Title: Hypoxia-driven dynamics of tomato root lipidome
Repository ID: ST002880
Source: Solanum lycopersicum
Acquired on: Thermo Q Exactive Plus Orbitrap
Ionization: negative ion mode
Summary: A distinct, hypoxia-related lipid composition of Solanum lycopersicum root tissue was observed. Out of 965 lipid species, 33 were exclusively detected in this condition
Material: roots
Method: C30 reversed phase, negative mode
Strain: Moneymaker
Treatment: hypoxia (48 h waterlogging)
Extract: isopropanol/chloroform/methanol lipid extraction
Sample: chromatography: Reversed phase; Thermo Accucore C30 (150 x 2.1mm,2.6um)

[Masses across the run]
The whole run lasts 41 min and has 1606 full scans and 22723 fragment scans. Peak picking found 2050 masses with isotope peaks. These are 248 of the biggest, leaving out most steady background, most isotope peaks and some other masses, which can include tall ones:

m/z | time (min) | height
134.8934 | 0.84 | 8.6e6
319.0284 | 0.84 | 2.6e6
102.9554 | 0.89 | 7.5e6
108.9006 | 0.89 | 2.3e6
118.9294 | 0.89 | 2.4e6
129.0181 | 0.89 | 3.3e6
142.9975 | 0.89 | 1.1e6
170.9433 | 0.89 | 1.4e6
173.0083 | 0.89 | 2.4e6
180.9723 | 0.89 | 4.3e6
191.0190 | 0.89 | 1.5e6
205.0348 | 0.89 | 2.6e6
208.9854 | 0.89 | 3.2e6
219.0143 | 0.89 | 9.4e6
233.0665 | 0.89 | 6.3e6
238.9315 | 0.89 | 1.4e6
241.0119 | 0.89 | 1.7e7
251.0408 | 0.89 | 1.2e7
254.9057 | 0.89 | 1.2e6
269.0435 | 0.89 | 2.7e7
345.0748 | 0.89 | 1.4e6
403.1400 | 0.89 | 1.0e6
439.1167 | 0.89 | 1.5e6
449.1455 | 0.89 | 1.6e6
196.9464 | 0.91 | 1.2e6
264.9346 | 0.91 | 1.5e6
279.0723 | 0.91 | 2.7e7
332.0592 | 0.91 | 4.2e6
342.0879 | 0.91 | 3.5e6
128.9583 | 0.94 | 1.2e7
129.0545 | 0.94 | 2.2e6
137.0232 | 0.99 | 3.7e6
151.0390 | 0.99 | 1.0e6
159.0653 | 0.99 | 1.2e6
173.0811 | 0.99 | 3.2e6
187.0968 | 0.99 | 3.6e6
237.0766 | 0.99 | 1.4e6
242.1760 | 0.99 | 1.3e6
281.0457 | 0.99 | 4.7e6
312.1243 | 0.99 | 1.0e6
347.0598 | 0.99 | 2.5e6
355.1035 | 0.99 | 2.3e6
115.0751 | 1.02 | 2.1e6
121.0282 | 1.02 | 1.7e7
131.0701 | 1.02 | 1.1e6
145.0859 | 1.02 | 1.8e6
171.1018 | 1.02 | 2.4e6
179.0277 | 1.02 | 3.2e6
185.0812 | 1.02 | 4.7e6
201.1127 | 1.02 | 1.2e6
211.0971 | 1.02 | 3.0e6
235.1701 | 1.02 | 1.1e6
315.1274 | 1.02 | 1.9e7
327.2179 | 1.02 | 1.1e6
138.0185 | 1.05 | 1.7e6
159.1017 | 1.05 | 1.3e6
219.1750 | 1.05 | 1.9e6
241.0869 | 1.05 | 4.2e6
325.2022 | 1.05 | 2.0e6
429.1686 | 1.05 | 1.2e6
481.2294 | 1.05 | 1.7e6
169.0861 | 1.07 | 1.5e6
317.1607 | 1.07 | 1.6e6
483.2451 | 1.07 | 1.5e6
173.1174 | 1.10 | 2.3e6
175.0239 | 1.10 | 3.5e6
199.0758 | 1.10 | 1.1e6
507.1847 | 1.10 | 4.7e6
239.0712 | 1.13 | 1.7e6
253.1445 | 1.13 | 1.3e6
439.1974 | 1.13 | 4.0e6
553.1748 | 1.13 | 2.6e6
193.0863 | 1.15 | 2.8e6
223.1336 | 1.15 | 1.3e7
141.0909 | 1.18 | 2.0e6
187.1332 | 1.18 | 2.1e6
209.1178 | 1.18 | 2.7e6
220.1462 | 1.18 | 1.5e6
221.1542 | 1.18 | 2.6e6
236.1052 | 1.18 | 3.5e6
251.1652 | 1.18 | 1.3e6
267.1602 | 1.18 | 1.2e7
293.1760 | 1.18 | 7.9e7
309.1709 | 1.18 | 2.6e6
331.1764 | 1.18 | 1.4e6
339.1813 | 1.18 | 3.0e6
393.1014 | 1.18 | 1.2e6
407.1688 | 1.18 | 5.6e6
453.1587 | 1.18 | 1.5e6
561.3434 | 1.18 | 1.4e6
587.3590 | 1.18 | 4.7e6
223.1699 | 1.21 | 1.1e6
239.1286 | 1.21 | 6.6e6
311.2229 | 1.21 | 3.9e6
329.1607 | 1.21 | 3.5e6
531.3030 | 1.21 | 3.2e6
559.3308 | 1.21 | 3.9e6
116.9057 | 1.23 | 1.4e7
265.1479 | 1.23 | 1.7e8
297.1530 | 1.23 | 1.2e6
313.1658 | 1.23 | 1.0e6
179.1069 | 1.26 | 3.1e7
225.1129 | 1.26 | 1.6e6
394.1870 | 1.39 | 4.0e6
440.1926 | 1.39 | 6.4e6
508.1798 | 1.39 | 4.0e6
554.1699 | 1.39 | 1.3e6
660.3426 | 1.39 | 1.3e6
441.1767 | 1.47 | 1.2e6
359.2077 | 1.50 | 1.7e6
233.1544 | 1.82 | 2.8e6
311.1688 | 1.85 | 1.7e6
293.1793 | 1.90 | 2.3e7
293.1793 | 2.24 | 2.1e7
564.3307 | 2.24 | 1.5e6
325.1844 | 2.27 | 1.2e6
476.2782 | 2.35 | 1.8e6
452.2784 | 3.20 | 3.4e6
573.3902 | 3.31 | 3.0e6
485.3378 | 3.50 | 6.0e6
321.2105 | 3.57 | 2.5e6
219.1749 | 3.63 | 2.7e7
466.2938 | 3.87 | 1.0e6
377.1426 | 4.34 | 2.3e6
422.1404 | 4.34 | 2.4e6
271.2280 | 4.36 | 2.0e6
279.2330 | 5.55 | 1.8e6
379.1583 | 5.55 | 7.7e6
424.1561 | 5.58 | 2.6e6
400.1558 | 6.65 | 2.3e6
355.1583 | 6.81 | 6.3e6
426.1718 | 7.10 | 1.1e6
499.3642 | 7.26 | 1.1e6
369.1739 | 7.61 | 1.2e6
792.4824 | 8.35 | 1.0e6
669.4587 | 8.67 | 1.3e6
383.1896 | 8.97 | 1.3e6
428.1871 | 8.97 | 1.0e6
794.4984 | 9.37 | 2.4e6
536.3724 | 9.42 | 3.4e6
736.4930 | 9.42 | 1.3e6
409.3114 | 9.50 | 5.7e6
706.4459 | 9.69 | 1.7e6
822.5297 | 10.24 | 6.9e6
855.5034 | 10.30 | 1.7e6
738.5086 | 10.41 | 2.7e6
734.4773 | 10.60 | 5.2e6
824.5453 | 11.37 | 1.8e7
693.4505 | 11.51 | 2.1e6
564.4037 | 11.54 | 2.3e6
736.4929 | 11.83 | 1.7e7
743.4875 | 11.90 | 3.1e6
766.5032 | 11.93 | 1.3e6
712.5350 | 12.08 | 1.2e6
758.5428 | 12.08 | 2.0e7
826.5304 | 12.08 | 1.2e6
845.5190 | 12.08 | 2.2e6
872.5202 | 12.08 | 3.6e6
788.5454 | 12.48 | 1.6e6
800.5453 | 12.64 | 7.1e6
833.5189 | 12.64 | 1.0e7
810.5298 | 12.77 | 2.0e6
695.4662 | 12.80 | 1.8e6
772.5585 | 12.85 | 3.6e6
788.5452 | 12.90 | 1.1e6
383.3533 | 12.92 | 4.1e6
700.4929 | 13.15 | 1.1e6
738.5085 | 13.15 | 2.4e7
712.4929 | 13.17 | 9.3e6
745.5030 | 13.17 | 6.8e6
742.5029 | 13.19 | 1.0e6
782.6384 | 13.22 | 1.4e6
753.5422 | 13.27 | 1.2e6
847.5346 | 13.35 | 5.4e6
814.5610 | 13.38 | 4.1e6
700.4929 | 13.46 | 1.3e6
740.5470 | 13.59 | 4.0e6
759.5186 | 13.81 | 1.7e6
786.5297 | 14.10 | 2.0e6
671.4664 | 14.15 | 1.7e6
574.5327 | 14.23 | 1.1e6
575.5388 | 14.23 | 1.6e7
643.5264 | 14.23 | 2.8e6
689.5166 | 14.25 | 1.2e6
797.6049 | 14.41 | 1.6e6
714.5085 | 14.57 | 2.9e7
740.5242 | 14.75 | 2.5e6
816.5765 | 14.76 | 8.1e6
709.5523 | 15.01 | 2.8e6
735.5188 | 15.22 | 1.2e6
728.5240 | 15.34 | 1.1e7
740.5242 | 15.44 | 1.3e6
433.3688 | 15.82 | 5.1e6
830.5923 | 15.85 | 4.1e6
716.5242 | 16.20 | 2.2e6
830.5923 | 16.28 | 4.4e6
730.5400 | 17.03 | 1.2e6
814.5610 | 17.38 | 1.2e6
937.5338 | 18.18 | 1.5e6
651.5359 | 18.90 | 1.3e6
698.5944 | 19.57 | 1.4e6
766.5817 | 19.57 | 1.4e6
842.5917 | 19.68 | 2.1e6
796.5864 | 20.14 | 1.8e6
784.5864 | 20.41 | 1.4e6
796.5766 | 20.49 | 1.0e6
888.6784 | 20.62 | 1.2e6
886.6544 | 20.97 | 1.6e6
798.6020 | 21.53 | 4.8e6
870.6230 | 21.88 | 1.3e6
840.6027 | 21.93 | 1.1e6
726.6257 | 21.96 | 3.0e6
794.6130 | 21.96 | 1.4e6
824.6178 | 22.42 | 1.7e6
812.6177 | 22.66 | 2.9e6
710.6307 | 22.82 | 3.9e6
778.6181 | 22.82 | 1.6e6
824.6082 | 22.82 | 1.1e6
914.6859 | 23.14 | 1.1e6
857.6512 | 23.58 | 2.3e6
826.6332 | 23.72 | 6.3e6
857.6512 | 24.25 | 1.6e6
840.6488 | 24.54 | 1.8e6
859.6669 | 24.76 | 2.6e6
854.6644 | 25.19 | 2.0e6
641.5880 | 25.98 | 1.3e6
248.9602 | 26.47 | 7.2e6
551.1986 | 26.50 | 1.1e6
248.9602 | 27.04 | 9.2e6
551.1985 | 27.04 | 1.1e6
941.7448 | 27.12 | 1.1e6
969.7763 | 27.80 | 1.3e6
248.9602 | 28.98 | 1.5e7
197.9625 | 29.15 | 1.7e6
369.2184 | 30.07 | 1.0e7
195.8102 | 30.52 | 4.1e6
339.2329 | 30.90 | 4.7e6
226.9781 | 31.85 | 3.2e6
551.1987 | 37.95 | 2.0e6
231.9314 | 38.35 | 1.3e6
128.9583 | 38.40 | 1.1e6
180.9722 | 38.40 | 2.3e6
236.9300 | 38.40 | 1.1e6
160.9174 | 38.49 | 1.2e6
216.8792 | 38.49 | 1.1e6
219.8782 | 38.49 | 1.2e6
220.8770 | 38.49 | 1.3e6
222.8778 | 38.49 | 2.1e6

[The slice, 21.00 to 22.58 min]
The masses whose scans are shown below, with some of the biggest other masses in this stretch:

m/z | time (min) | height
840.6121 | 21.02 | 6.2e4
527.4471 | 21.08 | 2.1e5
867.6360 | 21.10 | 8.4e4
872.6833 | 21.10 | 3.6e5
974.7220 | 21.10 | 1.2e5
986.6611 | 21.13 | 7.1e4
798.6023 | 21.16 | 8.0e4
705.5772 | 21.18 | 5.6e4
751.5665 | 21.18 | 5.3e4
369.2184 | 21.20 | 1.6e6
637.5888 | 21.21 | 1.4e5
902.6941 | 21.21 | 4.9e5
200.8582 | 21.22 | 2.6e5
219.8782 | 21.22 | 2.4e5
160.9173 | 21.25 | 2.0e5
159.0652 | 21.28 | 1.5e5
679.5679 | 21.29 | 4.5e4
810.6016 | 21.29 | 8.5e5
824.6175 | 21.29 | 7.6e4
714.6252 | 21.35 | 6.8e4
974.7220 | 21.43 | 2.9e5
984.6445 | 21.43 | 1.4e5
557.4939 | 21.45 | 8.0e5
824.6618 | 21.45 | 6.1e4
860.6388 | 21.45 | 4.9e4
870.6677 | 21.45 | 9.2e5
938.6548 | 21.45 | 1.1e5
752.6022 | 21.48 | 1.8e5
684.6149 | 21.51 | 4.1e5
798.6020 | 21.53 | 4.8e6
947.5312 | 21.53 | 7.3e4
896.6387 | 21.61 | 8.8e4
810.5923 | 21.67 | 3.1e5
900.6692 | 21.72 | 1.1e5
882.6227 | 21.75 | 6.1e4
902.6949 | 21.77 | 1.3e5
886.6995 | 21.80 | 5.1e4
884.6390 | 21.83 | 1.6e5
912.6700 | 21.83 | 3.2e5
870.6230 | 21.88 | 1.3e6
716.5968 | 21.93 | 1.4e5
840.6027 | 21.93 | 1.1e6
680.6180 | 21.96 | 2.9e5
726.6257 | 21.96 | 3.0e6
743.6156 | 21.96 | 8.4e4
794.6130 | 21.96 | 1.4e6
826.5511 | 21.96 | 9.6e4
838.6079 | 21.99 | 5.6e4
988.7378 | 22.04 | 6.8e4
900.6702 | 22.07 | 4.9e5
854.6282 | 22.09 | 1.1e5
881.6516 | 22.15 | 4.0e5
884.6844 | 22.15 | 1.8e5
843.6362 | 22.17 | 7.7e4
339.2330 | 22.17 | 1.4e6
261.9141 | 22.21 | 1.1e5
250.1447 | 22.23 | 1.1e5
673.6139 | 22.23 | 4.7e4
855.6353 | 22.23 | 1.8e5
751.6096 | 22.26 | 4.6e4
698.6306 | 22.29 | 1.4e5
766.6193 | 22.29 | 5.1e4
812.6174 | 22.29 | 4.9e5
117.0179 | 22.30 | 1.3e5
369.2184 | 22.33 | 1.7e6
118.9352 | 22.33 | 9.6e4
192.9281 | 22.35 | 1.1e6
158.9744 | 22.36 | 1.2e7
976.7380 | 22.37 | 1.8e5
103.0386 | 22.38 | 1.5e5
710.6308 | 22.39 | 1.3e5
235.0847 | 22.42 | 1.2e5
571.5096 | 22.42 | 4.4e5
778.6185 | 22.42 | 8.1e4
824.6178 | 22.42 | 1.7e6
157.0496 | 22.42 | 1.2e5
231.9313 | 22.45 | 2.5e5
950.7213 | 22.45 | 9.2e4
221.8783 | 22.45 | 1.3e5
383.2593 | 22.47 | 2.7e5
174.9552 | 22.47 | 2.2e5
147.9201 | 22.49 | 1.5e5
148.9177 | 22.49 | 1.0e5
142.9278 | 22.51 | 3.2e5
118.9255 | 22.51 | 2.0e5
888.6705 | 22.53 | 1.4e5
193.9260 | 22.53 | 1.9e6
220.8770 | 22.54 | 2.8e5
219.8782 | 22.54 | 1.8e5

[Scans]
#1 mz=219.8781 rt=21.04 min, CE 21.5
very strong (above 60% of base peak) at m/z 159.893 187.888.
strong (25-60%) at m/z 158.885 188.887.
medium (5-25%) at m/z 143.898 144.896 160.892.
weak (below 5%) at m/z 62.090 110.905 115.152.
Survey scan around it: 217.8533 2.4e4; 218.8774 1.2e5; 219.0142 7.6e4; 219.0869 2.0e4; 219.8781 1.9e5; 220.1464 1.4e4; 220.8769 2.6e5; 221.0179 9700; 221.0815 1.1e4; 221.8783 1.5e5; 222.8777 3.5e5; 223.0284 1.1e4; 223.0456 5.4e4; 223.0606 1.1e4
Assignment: Likely inorganic or metal-containing ion.

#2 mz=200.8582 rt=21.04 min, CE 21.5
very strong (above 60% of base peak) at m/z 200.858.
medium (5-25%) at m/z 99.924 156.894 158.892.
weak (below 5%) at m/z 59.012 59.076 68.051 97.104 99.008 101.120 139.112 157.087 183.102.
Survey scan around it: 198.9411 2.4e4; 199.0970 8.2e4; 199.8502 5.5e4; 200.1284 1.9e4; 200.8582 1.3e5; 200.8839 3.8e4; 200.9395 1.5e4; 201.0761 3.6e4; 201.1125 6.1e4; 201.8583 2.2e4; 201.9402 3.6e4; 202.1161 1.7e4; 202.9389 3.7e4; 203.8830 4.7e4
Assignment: Likely inorganic or metal-containing ion. The spectrum may be mixed.

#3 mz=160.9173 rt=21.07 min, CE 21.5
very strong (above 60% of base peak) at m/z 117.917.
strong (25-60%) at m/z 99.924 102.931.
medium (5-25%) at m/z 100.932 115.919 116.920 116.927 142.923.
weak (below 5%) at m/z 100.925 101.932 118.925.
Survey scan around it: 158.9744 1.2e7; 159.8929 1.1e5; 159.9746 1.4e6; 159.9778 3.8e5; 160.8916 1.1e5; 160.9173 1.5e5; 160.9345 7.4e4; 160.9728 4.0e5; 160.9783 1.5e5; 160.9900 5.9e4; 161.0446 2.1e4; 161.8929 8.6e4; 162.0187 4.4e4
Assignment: Likely inorganic or metal-containing ion. The spectrum may be mixed.

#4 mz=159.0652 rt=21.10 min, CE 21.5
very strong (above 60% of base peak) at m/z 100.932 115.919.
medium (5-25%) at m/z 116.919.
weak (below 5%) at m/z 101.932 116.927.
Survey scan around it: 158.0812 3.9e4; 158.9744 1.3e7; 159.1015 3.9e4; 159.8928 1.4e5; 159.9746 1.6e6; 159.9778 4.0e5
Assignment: Likely inorganic or metal-containing ion. The spectrum may be mixed.

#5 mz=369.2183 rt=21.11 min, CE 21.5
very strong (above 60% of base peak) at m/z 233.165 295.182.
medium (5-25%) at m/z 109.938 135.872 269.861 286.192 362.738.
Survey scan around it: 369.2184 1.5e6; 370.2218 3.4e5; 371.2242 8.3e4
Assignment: Ion formula probably C22H29N2O3-. This scan alone may not settle the call.
Fragment ions: 295.182 = C19H23N2O- loss of C3H6O2; 233.165 = C14H21N2O- loss of C8H8O2

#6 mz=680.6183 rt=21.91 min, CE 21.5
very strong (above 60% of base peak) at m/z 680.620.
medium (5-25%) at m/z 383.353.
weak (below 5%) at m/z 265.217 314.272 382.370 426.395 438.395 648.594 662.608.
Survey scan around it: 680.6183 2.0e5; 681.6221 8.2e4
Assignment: Ion formula C42H82NO5-; adduct and structure open. Class: Sphingolipids.
Fragment ions: 680.620 = C42H82NO5- (precursor); 662.608 = C42H80NO4- loss of H2O; 648.594 = C41H78NO4- loss of CH4O; 438.395 = C27H52NO3-; 426.395 = C26H52NO3-; 383.353 = C24H47O3-; 382.370 = C24H48NO2-; 265.217 = C17H29O2-

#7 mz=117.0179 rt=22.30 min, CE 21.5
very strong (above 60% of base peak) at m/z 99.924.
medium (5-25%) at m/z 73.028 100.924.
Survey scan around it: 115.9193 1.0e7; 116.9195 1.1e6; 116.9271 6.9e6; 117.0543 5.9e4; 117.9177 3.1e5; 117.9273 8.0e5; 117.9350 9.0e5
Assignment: Likely inorganic or metal-containing ion. The spectrum may be mixed.

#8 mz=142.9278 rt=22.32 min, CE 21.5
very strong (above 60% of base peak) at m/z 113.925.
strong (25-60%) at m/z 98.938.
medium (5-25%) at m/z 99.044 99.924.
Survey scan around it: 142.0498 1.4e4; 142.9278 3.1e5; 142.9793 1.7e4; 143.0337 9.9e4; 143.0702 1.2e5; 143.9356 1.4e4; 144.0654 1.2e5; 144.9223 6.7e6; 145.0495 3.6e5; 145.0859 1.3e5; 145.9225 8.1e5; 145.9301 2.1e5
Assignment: Likely inorganic or metal-containing ion.

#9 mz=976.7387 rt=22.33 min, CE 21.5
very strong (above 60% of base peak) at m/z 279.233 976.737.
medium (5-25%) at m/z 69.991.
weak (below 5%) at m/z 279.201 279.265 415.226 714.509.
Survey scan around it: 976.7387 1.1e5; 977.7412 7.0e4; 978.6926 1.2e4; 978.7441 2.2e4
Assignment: Likely formula C57H104NO9P ([M-H]-, ion C57H103NO9P-). Class: Glycerophospholipids.
Fragment ions: 976.737 = C57H103NO9P- (precursor); 714.509 = C39H73NO8P-; 415.226 = C21H36O6P-; 279.233 = C18H31O2-

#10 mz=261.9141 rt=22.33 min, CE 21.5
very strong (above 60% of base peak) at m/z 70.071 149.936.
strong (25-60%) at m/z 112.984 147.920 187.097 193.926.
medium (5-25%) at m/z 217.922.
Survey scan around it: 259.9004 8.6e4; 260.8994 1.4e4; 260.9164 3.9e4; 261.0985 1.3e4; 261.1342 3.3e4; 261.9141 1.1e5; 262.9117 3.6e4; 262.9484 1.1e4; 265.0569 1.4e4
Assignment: Likely inorganic or metal-containing ion.

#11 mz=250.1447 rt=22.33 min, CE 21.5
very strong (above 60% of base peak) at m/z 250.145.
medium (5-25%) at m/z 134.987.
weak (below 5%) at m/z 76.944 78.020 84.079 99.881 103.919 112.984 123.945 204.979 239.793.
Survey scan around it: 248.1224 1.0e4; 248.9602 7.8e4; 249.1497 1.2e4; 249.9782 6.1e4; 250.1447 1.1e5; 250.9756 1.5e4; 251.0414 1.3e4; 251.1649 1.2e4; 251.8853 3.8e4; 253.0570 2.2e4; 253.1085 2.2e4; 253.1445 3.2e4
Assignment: Likely inorganic or metal-containing ion.

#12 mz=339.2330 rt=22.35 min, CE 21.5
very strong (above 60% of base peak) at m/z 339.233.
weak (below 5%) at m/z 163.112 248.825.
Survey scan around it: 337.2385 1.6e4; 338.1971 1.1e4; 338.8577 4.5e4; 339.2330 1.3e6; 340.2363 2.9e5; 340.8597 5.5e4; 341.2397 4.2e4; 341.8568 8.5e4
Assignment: Likely 2,2`-Methylenebis(6-tert-butyl-p-cresol), Cc1cc(Cc2cc(C)cc(C(C)(C)C)c2O)c(O)c(C(C)(C)C)c1 (C23H32O2, [M-H]-).

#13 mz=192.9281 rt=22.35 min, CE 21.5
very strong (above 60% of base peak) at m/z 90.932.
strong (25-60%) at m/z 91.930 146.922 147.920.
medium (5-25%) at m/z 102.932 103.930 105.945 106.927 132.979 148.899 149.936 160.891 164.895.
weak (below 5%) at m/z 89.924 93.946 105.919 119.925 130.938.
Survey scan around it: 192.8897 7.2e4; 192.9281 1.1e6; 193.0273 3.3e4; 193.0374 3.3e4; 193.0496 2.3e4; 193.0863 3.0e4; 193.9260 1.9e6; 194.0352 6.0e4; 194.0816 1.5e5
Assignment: Likely inorganic or metal-containing ion.

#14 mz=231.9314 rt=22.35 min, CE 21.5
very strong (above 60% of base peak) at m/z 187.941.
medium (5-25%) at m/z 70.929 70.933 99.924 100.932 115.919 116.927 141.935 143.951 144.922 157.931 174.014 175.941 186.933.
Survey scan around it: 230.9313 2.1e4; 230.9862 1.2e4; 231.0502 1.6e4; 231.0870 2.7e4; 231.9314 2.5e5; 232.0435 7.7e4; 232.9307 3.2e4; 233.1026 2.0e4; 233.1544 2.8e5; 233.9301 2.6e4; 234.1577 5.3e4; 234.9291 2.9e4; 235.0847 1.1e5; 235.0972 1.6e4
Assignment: Likely inorganic or metal-containing ion.

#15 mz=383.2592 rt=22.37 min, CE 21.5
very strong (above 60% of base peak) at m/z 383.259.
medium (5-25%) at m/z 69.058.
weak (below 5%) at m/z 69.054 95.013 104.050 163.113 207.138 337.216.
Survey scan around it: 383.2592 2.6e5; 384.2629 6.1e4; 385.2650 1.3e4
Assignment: Ion formula C25H35O3-; adduct and structure open. This scan alone may not settle the call.

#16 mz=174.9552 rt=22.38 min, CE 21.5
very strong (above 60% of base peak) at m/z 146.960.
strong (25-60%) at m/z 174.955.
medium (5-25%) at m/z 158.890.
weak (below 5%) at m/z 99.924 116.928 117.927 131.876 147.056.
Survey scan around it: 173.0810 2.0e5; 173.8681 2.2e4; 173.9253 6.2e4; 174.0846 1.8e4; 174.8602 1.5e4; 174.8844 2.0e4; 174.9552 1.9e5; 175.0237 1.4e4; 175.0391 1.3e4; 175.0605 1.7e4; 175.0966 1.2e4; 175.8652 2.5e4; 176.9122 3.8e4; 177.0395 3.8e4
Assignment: Likely inorganic or metal-containing ion.

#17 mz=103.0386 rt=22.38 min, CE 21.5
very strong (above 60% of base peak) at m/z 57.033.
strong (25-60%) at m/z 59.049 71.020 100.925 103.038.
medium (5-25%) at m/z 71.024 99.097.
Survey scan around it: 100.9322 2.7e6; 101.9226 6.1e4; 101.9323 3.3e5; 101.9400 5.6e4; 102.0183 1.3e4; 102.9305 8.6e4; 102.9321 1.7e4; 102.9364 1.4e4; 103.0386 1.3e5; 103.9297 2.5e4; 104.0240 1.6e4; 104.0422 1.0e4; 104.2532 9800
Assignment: Neutral losses: CO2 to 59.049, CH2O2 to 57.033.

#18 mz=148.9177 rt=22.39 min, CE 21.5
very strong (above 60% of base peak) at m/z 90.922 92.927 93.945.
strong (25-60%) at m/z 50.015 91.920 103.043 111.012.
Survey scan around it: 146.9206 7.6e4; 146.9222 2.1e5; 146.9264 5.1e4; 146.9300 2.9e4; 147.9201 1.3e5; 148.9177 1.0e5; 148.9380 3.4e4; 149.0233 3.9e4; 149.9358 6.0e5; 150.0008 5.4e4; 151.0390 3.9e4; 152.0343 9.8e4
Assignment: Likely inorganic or metal-containing ion.

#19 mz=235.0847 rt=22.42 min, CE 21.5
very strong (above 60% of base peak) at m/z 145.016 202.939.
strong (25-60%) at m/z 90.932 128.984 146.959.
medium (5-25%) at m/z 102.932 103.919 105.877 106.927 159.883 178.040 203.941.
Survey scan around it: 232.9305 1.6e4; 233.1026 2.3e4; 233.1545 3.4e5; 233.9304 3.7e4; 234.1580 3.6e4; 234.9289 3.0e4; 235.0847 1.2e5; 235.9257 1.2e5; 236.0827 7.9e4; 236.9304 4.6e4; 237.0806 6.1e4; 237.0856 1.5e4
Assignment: Likely inorganic or metal-containing ion. This scan alone may not settle the call.

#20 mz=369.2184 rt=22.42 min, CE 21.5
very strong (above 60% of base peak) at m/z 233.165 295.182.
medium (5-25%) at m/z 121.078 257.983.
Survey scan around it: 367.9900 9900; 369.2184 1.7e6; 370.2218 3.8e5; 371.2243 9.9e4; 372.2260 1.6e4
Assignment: Ion formula probably C22H29N2O3-. This scan alone may not settle the call.
Fragment ions: 295.182 = C19H23N2O- loss of C3H6O2; 233.165 = C14H21N2O- loss of C8H8O2; 121.078 = C7H9N2-

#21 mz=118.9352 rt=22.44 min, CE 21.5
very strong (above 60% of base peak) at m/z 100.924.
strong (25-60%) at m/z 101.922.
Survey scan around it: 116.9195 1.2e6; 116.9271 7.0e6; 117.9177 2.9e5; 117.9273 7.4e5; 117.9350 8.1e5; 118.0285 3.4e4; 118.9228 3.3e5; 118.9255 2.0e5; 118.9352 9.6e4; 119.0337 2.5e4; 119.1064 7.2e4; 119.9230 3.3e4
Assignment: Likely inorganic or metal-containing ion. This scan alone may not settle the call. The spectrum may be mixed.

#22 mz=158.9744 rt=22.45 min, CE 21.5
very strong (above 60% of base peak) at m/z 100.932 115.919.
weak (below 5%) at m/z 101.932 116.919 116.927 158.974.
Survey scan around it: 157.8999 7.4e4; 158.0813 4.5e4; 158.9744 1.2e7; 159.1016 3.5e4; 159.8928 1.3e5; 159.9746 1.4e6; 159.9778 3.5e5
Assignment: Likely inorganic or metal-containing ion.

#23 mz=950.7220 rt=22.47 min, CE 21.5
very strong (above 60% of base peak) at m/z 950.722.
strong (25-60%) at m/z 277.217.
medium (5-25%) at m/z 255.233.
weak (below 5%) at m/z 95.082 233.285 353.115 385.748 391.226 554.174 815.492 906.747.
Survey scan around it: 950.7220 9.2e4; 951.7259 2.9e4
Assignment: Ion formula probably C55H101NO9P-.
Fragment ions: 950.722 = C55H101NO9P- (precursor); 391.226 = C19H36O6P-; 353.115 = C17H22O6P-; 277.217 = C18H29O2-; 255.233 = C16H31O2-

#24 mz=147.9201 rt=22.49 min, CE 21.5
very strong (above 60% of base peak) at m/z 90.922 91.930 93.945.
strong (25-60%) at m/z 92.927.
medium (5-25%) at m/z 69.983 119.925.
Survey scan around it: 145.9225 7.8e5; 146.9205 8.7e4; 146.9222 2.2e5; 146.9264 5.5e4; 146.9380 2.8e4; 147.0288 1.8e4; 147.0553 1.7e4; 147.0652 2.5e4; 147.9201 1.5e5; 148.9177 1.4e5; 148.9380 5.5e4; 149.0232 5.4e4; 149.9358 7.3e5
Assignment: Likely inorganic or metal-containing ion.

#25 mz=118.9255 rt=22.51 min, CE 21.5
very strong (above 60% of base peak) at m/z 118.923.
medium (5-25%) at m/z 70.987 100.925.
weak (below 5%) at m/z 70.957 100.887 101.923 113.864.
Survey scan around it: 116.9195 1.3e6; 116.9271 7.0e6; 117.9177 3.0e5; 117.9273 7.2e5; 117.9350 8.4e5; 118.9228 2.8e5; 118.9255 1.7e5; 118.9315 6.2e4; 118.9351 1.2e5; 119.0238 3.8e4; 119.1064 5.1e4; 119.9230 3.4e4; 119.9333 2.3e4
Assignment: Likely inorganic or metal-containing ion. The spectrum may be mixed.

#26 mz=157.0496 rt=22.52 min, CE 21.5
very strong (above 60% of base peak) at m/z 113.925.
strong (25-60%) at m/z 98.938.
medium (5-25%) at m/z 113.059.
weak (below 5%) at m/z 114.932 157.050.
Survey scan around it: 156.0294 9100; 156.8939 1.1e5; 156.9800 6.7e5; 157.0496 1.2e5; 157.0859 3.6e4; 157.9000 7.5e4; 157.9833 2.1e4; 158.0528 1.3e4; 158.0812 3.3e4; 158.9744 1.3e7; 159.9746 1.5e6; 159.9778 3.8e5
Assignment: Likely inorganic or metal-containing ion. The spectrum may be mixed.

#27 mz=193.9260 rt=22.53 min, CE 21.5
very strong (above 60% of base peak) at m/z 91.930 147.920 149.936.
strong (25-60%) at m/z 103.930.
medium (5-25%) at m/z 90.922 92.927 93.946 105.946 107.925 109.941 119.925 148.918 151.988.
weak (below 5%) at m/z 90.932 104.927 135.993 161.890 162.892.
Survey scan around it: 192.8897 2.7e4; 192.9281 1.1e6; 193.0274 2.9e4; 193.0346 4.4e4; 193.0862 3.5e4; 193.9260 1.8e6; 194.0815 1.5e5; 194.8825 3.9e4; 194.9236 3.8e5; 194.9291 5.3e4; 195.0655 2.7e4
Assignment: Likely inorganic or metal-containing ion.

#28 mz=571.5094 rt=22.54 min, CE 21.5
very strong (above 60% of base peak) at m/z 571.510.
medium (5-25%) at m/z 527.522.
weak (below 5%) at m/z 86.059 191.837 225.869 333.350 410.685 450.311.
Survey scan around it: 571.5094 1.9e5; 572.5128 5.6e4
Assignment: Likely inorganic or metal-containing ion.

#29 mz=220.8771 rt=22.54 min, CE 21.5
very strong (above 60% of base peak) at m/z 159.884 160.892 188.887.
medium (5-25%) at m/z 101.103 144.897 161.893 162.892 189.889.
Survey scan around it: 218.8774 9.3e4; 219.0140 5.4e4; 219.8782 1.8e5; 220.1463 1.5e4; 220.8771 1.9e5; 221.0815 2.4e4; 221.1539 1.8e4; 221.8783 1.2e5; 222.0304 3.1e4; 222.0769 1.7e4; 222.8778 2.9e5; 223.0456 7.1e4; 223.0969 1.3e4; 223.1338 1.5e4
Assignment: Likely inorganic or metal-containing ion.

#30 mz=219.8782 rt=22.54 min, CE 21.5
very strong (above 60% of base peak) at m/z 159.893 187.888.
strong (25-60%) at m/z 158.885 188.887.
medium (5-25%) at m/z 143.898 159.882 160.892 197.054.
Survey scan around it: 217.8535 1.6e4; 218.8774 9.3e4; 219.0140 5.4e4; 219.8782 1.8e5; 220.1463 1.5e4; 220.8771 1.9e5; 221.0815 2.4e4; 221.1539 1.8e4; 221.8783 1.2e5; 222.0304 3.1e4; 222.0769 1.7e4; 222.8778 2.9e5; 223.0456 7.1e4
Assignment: Likely inorganic or metal-containing ion.

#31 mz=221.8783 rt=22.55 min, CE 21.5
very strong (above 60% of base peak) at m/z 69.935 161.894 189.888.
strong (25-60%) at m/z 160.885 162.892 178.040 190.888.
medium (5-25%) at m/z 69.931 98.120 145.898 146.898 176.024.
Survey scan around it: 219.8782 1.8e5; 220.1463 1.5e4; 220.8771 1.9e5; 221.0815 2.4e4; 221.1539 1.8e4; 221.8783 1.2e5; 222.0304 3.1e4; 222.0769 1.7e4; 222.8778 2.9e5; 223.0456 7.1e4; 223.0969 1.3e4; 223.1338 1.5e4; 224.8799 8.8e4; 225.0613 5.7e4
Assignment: Likely inorganic or metal-containing ion.

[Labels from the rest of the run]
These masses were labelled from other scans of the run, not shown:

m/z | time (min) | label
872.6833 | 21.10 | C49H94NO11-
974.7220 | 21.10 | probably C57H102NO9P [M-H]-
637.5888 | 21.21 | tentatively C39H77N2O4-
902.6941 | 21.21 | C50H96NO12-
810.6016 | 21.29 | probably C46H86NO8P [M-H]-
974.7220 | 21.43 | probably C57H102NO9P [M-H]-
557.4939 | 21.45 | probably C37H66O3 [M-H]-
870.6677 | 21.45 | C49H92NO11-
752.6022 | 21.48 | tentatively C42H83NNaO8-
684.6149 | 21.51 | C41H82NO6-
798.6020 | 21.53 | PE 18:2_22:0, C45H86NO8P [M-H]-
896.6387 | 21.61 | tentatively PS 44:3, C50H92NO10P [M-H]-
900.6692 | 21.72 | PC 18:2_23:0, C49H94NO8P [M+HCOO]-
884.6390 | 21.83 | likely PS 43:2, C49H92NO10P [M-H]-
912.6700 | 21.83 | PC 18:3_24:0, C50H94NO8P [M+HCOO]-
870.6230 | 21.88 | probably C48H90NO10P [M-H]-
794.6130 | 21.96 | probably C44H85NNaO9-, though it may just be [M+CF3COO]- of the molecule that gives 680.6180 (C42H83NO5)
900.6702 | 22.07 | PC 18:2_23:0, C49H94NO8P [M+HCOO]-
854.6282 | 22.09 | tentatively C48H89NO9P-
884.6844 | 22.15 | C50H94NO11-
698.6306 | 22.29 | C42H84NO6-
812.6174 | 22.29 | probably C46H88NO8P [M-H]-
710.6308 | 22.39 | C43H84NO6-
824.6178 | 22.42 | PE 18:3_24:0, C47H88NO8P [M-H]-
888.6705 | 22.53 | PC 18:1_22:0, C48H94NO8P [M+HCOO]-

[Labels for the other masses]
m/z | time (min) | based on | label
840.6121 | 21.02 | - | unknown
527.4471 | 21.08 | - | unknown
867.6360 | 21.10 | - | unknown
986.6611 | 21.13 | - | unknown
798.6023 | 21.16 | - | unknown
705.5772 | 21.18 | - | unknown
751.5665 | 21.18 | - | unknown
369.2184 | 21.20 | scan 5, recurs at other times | tentatively C22H29N2O3- (perhaps background, or a peak's tail)
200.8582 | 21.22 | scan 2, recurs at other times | probably an inorganic or metal-containing ion (perhaps background, or a peak's tail)
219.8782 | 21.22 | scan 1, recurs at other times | probably an inorganic or metal-containing ion (perhaps background, or a peak's tail)
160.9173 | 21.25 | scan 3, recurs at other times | probably an inorganic or metal-containing ion (perhaps background, or a peak's tail)
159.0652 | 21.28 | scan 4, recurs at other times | probably an inorganic or metal-containing ion (perhaps background, or a peak's tail)
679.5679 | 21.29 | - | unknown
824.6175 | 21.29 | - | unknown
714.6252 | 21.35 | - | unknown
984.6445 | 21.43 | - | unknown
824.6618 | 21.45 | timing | probably [M-H]- of the molecule that gives 870.6677 (C48H91NO9)
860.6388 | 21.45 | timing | probably [M+Cl]- of the molecule that gives 870.6677 (C48H91NO9)
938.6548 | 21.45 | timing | probably [M+HCOO+HCOONa]- of the molecule that gives 870.6677 (C48H91NO9)
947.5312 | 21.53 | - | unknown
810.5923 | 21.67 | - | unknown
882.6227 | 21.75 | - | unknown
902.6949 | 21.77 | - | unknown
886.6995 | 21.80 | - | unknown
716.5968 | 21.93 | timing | probably [M+Cl]- of the molecule that gives 680.6180 (C42H83NO5)
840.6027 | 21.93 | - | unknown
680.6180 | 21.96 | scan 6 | C42H82NO5-, which with 726.6257, 716.5968 and 743.6156 fits [M-H]- of C42H83NO5
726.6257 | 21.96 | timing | probably [M+HCOO]- of the molecule that gives 680.6180 (C42H83NO5)
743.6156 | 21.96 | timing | probably [M+NO3]- of the molecule that gives 680.6180 (C42H83NO5)
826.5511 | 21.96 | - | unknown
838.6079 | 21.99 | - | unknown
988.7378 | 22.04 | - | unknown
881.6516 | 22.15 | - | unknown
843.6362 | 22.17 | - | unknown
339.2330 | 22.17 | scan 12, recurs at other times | likely 2,2`-Methylenebis(6-tert-butyl-p-cresol), C23H32O2 [M-H]-, usually a lab contaminant (perhaps background, or a peak's tail)
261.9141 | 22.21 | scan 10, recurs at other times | probably an inorganic or metal-containing ion (perhaps background, or a peak's tail)
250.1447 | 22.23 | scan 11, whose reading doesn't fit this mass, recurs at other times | unknown (perhaps background, or a peak's tail)
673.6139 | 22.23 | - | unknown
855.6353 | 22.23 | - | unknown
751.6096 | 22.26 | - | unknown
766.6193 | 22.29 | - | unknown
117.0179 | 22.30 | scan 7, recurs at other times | probably an inorganic or metal-containing ion (perhaps background, or a peak's tail)
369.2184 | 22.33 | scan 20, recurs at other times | tentatively C22H29N2O3- (perhaps background, or a peak's tail)
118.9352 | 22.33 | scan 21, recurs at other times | probably an inorganic or metal-containing ion (perhaps background, or a peak's tail)
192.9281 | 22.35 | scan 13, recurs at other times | probably an inorganic or metal-containing ion (perhaps background, or a peak's tail)
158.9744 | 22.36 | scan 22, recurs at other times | probably an inorganic or metal-containing ion (perhaps background, or a peak's tail)
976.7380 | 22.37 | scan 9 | probably C57H104NO9P [M-H]-
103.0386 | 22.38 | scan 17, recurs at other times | unknown (perhaps background, or a peak's tail)
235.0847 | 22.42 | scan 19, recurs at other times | probably an inorganic or metal-containing ion (perhaps background, or a peak's tail)
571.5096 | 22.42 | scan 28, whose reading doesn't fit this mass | unknown
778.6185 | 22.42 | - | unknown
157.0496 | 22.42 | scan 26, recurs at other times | probably an inorganic or metal-containing ion (perhaps background, or a peak's tail)
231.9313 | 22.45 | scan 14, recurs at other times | probably an inorganic or metal-containing ion (perhaps background, or a peak's tail)
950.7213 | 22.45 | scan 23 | tentatively C55H101NO9P-
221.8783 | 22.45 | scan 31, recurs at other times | probably an inorganic or metal-containing ion (perhaps background, or a peak's tail)
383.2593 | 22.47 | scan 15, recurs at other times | probably C25H35O3- (perhaps background, or a peak's tail)
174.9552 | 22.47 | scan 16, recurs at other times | probably an inorganic or metal-containing ion (perhaps background, or a peak's tail)
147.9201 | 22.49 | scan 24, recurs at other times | probably an inorganic or metal-containing ion (perhaps background, or a peak's tail)
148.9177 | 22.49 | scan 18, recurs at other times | probably an inorganic or metal-containing ion (perhaps background, or a peak's tail)
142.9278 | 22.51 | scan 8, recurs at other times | probably an inorganic or metal-containing ion (perhaps background, or a peak's tail)
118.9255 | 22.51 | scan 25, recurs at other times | probably an inorganic or metal-containing ion (perhaps background, or a peak's tail)
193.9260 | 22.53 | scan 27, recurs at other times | probably an inorganic or metal-containing ion (perhaps background, or a peak's tail)
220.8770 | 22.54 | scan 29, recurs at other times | probably an inorganic or metal-containing ion (perhaps background, or a peak's tail)
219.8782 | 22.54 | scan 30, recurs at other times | probably an inorganic or metal-containing ion (perhaps background, or a peak's tail)

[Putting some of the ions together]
- At 21.45 min, 4 masses probably come from one molecule, C48H91NO9: 870.6677 [M+HCOO]-, 824.6618 [M-H]-, 860.6388 [M+Cl]- and 938.6548 [M+HCOO+HCOONa]-.
- At 21.96 min, 4 masses probably come from one molecule, C42H83NO5: 680.6180 [M-H]-, 726.6257 [M+HCOO]-, 716.5968 [M+Cl]- and 743.6156 [M+NO3]-.